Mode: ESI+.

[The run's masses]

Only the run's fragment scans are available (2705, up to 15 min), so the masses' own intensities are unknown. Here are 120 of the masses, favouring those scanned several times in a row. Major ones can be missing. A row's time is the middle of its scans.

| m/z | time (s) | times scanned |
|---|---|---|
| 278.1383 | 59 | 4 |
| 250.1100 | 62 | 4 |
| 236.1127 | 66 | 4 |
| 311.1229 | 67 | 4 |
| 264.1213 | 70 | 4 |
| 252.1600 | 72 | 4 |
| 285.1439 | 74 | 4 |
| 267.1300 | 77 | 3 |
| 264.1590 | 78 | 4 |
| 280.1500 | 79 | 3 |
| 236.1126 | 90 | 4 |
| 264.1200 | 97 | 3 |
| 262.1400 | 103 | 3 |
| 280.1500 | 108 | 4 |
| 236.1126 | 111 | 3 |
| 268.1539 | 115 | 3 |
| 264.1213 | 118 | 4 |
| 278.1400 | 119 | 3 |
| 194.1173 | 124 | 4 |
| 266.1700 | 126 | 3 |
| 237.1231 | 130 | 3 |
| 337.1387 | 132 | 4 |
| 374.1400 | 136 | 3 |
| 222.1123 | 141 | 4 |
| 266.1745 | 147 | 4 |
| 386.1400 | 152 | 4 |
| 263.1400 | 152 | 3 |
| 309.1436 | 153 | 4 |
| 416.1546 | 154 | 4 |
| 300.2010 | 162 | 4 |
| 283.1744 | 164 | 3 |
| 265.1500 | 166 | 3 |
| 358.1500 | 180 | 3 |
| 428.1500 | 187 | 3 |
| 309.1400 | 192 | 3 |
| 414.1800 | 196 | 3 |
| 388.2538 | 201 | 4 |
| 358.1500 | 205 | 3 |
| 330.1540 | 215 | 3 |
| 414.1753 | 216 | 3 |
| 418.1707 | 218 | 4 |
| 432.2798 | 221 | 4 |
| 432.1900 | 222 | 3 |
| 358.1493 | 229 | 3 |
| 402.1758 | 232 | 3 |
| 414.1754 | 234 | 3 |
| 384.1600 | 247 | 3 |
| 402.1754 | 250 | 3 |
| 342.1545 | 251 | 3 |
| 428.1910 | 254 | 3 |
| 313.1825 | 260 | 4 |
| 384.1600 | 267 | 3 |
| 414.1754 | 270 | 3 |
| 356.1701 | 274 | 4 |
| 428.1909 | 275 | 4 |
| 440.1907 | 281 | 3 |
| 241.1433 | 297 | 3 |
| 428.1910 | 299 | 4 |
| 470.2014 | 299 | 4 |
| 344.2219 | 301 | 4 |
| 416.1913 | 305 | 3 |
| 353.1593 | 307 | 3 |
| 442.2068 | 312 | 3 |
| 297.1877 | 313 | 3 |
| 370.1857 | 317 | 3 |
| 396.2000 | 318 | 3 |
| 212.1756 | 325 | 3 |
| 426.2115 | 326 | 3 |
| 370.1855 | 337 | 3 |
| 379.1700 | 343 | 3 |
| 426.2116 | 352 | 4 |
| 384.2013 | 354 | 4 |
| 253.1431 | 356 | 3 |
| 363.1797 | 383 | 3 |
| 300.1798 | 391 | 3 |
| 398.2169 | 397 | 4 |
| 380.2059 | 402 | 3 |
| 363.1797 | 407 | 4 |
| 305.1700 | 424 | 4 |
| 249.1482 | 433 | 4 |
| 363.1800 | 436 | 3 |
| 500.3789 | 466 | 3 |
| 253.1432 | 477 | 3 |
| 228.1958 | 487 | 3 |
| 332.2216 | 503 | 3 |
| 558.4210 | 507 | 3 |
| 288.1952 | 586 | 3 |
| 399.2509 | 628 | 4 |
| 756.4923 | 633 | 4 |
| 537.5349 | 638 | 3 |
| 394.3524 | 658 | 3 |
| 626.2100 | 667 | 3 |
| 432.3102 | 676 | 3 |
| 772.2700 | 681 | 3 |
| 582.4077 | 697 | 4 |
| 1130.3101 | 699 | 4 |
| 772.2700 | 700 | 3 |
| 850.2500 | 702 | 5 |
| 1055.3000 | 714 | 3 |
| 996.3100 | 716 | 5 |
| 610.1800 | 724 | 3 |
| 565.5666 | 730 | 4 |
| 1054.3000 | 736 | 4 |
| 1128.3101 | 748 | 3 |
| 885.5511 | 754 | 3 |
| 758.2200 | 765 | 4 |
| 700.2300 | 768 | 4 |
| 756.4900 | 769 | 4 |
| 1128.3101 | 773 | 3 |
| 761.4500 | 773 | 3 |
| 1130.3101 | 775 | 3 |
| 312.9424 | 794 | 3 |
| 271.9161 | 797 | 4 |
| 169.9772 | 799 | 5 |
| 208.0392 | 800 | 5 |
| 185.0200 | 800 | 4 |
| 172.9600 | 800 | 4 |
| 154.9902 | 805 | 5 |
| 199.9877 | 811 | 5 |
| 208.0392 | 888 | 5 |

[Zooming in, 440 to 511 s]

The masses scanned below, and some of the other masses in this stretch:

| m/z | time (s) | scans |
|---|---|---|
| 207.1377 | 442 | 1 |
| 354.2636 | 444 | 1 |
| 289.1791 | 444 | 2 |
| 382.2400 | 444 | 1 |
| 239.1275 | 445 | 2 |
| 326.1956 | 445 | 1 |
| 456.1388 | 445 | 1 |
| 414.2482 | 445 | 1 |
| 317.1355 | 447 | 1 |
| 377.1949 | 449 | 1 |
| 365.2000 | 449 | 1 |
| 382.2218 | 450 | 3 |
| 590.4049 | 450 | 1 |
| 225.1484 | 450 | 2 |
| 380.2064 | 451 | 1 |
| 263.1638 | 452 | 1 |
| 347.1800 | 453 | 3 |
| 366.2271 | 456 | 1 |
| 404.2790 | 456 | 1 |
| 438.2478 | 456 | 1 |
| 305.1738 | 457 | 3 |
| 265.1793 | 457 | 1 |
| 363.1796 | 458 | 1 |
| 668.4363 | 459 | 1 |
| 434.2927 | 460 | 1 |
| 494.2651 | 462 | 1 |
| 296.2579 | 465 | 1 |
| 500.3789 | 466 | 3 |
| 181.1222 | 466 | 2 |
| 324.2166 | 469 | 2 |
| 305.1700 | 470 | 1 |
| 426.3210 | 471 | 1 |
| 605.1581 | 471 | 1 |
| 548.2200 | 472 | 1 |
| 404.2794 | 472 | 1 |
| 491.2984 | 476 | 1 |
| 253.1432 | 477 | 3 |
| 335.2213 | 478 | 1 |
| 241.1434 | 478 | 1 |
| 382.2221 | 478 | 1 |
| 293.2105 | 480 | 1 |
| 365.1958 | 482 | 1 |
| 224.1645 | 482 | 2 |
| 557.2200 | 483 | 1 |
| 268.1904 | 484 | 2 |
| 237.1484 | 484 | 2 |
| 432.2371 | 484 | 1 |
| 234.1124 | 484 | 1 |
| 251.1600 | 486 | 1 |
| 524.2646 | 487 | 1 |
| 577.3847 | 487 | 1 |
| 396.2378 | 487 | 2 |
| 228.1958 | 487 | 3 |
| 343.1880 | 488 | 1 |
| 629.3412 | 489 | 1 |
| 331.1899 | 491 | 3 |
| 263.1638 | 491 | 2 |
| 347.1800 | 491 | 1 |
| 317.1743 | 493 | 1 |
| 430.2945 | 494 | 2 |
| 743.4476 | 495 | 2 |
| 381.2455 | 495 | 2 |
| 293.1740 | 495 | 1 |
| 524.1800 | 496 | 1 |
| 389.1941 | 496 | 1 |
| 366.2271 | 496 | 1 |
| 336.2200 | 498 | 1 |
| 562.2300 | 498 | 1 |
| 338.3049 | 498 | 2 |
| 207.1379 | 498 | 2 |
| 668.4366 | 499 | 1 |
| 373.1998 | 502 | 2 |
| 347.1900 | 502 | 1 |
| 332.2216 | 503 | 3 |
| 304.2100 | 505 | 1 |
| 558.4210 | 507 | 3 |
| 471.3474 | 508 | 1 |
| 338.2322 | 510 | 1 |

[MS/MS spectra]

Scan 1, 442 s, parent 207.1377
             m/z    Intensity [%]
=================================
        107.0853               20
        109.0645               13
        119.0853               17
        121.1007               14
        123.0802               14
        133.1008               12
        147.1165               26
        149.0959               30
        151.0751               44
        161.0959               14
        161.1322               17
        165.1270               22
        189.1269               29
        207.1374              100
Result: The ion is C13H19O2+.

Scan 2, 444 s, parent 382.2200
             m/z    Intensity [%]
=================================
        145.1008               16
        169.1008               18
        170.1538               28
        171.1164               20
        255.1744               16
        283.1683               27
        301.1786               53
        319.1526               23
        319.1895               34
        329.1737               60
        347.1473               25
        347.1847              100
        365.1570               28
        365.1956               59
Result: The ion is C20H32NO6+.

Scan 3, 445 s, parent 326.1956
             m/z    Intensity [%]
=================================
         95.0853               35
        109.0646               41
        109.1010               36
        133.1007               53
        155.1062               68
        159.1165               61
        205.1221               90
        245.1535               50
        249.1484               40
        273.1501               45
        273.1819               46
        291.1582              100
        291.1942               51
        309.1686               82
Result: Assigned product ions: 309.1686 C17H25O5+, 291.1582 C17H23O4+, 205.1221 C13H17O2+, 155.1062 C9H15O2+. Ion C17H28NO5+, likely [M+NH4]+ of C17H24O5; structure open.
Candidates for C17H24O5 [M+NH4]+, with the chance of each: CC(=O)C1=C(C)C2CCC(C)C3CCC4(C)OOC23C(O1)O4: 19% | CC(=O)C(=O)C1(C)CCC2CC(=O)CCC2(C)C1CC(=O)O: 11% | C=CCC1C(=O)OC2OC3(C)CCC4C(C)CCC1C24OO3: 8% | none of these: 62%

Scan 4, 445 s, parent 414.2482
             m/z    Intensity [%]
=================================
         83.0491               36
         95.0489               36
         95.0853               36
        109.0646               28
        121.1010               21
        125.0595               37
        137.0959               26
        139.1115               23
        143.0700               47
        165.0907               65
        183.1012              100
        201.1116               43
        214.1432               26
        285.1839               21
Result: Ion C21H36NO7+, likely [M+H]+ of C21H35NO7; structure open.

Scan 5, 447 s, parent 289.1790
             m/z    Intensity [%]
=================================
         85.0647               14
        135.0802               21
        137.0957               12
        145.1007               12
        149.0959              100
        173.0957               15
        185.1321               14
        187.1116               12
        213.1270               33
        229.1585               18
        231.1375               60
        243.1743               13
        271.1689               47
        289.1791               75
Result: The ion is C18H25O3+.

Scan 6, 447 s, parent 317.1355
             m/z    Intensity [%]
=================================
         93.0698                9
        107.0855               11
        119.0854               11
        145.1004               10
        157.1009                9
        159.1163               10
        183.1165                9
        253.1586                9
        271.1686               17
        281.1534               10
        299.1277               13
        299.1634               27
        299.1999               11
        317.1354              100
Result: Ion C16H22NaO5+, likely [M+Na]+ of C16H22O5; structure open.

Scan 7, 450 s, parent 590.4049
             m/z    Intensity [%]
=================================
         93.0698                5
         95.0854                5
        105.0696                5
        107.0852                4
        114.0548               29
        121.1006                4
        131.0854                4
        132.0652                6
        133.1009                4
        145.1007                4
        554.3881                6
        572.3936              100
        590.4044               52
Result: Fragment formulas: 572.3936 C34H54NO6+, 132.0652 C5H10NO3+, 114.0548 C5H8NO2+, 105.0696 C8H9+. The ion is C34H56NO7+.

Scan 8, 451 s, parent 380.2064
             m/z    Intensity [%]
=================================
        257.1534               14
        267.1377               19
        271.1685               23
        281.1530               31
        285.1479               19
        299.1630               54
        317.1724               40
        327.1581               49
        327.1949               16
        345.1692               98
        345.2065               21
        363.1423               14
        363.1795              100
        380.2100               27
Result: Ion C20H30NO6+, likely [M+NH4]+ of C20H26O6; structure open.

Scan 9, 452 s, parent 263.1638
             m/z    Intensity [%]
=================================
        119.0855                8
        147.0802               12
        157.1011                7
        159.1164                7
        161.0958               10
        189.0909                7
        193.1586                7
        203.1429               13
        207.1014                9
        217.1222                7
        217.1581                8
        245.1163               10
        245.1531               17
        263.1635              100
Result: The ion is C16H23O3+.

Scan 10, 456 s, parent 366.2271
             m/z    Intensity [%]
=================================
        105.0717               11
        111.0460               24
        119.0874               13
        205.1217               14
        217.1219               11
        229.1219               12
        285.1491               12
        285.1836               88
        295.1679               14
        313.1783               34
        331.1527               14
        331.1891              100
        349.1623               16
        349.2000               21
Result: Peaks explained: 331.1891 C20H27O4+, 285.1836 C19H25O2+. Ion C20H32NO5+, likely [M+NH4]+ of C20H28O5; structure open. Likely class: Prenol lipids.
Candidates for C20H28O5 [M+NH4]+, with the chance of each: CC1CC(O)C2(C)C(C(=O)O)=CCCC2C1(C)CCC1=CCOC1=O: 14% | CC1=CCCC2C1(C(=O)O)CCC(C)C2(C)CCC1=CC(O)OC1=O: 4% | none of these: 82%

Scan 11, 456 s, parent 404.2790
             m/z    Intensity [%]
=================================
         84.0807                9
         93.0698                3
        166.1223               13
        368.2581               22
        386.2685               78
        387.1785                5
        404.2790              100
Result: Ion C24H38NO4+, likely [M+H]+ of C24H37NO4; structure open.

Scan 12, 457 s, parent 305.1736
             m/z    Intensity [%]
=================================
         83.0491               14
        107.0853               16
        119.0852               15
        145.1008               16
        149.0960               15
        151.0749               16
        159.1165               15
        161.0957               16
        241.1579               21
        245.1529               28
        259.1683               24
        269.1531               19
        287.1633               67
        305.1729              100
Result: Fragment formulas: 287.1633 C18H23O3+, 245.1529 C16H21O2+. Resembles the [M+H]+ spectrum of parthenolide (C=C1C(=O)OC2C1CCC(C)=CCCC1(C)OC21, m/z 249.1485); the precursor differs by +C3H4O. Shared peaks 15, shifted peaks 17. So [M+H]+ of C18H24O4. The formula is firmer than the structure.

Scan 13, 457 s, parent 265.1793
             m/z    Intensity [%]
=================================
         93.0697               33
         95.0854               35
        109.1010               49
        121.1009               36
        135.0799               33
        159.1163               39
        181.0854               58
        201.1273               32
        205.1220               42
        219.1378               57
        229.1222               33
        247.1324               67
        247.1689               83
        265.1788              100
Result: The ion is C16H25O3+.

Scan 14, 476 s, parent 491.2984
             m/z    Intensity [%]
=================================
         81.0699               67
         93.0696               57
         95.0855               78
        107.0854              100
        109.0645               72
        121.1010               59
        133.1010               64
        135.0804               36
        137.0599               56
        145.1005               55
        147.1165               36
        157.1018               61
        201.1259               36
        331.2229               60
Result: Small ions: 109.0645 C7H9O+, 107.0854 C8H11+, 95.0855 C7H11+, 93.0696 C7H9+, 81.0699 C6H9+. Candidate ion formulas, none certain: C22H44N4O6P+ 0.08. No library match. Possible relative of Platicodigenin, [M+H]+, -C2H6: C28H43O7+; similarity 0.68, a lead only.

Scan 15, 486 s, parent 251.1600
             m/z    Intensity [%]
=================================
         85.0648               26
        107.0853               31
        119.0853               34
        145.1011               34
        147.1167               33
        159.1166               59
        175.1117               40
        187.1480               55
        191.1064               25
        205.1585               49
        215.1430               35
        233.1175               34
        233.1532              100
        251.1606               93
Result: Best ion formula, uncertain: C10H23N2O5+. This spectrum alone may not be enough to confirm it.

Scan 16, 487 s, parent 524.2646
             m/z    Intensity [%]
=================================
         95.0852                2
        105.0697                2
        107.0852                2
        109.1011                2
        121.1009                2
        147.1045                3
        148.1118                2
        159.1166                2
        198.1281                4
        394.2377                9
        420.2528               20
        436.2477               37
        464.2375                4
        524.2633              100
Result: Candidate ion formulas, none certain: C30H38NO7+ 0.55. If C30H38NO7+: fragments: 436.2477 C27H34NO4+, 420.2528 C27H34NO3+, 394.2377 C25H32NO3+, 198.1281 C14H16N+. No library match.

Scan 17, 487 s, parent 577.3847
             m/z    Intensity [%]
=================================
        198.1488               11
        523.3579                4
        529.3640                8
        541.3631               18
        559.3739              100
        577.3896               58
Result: Losses from the precursor: H2O to 559.3739, 2 H2O to 541.3631. Candidate ion formulas, none certain: C32H53N2O7+ 0.84. Top candidate: [M+H]+ of C32H52N2O7. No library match.

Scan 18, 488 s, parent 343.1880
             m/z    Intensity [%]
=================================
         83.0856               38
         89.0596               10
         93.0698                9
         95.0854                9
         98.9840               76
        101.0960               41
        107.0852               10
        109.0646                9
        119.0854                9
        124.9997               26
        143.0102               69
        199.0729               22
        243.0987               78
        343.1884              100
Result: Tentatively bis(2-butoxyethyl) 2-hydroxyethyl phosphate, CCCCOCCOP(=O)(OCCO)OCCOCCCC (C14H31O7P, [M+H]+).
Candidates for C14H31O7P [M+H]+, with the chance of each: bis(2-butoxyethyl) 2-hydroxyethyl phosphate, CCCCOCCOP(=O)(OCCO)OCCOCCCC: 60% | CCCCOCCOCCOP(=O)(O)OCCOCCCC (in silico): 5% | none of these: 35%

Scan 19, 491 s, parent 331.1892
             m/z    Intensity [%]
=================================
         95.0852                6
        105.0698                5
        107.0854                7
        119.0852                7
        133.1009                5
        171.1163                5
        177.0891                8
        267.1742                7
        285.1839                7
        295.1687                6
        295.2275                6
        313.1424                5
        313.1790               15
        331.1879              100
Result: Losses from the precursor: H2O to 313.1790, 2 H2O to 295.1687, CH2O2 to 285.1839, CH2O2 + H2O to 267.1742. Best ion formula, uncertain: C20H27O4+.

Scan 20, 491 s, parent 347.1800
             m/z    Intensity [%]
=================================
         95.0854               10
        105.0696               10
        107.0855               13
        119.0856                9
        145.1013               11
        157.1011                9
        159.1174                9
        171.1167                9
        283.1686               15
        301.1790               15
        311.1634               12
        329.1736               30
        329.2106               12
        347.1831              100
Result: Small ions: 171.1167 C13H15+, 119.0856 C9H11+, 107.0855 C8H11+, 105.0696 C8H9+, 95.0854 C7H11+. No formula scored well. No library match.

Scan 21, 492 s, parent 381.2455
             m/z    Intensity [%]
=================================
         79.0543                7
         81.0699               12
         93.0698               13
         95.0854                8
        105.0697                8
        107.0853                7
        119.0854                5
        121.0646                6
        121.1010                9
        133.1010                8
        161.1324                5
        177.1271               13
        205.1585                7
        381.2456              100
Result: Small ions: 105.0697 C8H9+, 95.0854 C7H11+, 93.0698 C7H9+, 81.0699 C6H9+, 79.0543 C6H7+. Candidate ion formulas, none certain: C22H37O3S+ 0.57. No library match.

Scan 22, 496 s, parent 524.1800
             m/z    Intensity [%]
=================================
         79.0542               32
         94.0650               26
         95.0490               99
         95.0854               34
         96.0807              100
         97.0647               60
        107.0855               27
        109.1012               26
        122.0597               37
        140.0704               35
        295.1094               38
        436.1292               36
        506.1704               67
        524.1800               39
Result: Losses from the precursor: H2O to 506.1704. Small ions: 140.0704 C7H10NO2+, 122.0597 C7H8NO+, 97.0647 C6H9O+, 96.0807 C6H10N+, 95.0490 C6H7O+. Candidate ion formulas, none certain: C21H36NO10P2+ 0.48; C26H32NNaO7P+ 0.38. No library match.

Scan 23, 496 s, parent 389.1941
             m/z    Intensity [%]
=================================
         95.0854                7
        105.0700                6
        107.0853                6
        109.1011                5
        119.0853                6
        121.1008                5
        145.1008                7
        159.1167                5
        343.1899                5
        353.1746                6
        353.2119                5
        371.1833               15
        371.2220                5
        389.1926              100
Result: Losses from the precursor: H2O to 371.1833. Small ions: 119.0853 C9H11+, 109.1011 C8H13+, 107.0853 C8H11+, 105.0700 C8H9+, 95.0854 C7H11+. Candidate ion formulas, none certain: C22H29O6+ 0.74. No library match.

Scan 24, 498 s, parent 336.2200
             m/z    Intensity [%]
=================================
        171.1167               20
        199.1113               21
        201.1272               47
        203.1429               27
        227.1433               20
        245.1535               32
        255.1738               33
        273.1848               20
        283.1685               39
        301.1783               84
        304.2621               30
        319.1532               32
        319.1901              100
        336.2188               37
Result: Likely calcium adduct ion: CaC18H34NO2+.

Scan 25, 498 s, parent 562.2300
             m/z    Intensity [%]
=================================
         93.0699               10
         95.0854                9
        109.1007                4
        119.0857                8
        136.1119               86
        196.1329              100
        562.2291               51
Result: Small ions: 136.1119 C9H14N+, 119.0857 C9H11+, 95.0854 C7H11+, 93.0699 C7H9+. No formula scored well. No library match.

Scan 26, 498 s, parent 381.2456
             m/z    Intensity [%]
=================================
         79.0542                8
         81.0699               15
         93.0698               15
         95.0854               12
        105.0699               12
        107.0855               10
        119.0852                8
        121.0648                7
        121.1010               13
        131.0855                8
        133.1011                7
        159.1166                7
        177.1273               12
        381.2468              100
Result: Small ions: 107.0855 C8H11+, 105.0699 C8H9+, 95.0854 C7H11+, 93.0698 C7H9+, 81.0699 C6H9+. Candidate ion formulas, none certain: C22H37O3S+ 0.56. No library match.

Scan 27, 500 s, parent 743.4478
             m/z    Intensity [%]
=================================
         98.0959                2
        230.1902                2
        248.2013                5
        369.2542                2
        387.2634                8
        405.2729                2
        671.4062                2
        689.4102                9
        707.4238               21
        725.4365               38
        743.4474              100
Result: Losses from the precursor: H2O to 725.4365. Small ions: 98.0959 C6H12N+. Candidate ion formulas, none certain: C41H63N2O10+ 0.33. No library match.

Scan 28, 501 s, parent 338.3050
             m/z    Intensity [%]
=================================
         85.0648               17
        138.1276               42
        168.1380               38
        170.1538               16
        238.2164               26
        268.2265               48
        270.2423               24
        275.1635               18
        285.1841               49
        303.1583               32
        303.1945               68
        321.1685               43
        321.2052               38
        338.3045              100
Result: Losses from the precursor: C5H8 to 270.2423. The ion is C21H40NO2+. This scan alone may not settle the call.

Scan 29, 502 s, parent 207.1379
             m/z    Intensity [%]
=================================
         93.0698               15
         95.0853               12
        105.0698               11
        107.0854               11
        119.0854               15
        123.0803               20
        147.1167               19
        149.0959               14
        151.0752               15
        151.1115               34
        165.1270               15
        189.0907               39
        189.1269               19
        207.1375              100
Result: Losses from the precursor: H2O to 189.1269, C2H2O to 165.1270, C4H8 to 151.0752, C2H4O2 to 147.1167. The ion is C13H19O2+.

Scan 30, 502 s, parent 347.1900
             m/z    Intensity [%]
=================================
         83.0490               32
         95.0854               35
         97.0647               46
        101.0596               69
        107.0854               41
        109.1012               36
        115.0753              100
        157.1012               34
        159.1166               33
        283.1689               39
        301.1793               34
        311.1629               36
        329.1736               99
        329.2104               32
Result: Small ions: 115.0753 C6H11O2+, 109.1012 C8H13+, 107.0854 C8H11+, 101.0596 C5H9O2+, 97.0647 C6H9O+. No formula scored well. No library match.

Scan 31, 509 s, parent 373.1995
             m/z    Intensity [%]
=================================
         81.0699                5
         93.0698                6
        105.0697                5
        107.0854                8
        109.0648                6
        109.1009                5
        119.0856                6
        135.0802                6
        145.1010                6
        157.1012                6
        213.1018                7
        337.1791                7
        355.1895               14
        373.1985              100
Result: Losses from the precursor: H2O to 355.1895, 2 H2O to 337.1791. Assigned ions: 355.1895 C22H27O4+, 107.0854 C8H11+. Best ion formula, uncertain: C22H29O5+.

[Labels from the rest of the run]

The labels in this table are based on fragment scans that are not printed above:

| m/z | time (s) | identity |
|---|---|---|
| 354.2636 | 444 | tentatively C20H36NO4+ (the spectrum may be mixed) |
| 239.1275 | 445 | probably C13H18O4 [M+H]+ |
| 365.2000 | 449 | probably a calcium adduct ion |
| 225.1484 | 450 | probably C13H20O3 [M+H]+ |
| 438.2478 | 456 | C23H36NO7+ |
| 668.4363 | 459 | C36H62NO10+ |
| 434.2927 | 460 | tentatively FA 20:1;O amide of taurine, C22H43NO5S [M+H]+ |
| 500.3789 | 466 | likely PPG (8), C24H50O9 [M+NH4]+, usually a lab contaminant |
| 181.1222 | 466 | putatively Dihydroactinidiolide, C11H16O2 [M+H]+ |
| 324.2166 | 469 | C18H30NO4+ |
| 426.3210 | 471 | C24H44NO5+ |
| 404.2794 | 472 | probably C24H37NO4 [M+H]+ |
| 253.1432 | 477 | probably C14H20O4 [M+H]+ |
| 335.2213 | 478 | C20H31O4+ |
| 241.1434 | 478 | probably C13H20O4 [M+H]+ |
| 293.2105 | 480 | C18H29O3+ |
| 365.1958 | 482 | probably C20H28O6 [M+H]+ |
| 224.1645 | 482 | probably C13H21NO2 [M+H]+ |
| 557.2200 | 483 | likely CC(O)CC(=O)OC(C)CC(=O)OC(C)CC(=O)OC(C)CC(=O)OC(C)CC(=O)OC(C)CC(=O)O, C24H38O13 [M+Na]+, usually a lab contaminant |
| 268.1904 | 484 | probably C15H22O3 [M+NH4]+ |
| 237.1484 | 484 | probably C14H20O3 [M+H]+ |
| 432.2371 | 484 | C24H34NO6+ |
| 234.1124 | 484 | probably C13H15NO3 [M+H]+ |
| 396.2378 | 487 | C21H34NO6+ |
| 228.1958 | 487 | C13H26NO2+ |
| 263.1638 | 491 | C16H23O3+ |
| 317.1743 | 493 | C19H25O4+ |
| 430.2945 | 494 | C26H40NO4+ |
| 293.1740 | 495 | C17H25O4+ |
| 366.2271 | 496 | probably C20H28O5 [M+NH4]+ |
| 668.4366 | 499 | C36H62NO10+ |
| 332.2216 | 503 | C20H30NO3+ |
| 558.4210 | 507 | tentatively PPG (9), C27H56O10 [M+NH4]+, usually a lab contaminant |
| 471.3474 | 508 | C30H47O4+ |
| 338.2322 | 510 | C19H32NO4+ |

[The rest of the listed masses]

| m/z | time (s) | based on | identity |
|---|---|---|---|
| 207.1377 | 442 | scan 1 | C13H19O2+ |
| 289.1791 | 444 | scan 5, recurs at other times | C18H25O3+ (perhaps background, or a peak's tail) |
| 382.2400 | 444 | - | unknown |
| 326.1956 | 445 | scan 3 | probably C17H24O5 [M+NH4]+ |
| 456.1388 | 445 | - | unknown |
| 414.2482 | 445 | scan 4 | probably C21H35NO7 [M+H]+ |
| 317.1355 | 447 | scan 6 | probably C16H22O5 [M+Na]+ |
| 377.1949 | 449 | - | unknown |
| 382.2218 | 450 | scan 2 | C20H32NO6+ |
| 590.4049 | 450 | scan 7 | C34H56NO7+ |
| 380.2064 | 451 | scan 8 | probably C20H26O6 [M+NH4]+ |
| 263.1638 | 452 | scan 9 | C16H23O3+ |
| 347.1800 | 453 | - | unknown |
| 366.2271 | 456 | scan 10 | probably C20H28O5 [M+NH4]+ |
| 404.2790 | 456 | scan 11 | probably C24H37NO4 [M+H]+ |
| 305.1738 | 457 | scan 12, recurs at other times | probably C18H24O4 [M+H]+ (perhaps background, or a peak's tail) |
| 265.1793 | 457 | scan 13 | C16H25O3+ |
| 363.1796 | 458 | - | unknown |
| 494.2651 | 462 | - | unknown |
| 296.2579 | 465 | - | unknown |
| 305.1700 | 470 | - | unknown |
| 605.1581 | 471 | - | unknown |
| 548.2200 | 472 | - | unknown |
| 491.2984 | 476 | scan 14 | unknown |
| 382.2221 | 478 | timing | probably [M+NH4]+ of the molecule that gives 365.1958 (C20H28O6) |
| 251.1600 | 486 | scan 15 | tentatively C10H23N2O5+ |
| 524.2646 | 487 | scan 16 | unknown |
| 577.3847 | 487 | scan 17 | unknown |
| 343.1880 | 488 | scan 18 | tentatively bis(2-butoxyethyl) 2-hydroxyethyl phosphate, C14H31O7P [M+H]+, usually a lab contaminant |
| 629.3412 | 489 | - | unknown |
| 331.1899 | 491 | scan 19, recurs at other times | tentatively C20H27O4+ (perhaps background, or a peak's tail) |
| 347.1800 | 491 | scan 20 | unknown |
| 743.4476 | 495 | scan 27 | unknown |
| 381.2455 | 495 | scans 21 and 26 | unknown |
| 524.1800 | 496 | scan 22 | unknown |
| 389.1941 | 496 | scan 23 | unknown |
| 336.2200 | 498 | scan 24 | probably a calcium adduct ion |
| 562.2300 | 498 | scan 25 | unknown |
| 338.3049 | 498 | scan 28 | probably C21H40NO2+ |
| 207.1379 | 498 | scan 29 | C13H19O2+ |
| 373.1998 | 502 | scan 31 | tentatively C22H29O5+ |
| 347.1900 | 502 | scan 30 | unknown |
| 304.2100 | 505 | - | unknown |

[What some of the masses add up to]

- At 482 s, 2 masses probably come from one molecule, C20H28O6: 365.1958 [M+H]+ and 382.2221 [M+NH4]+.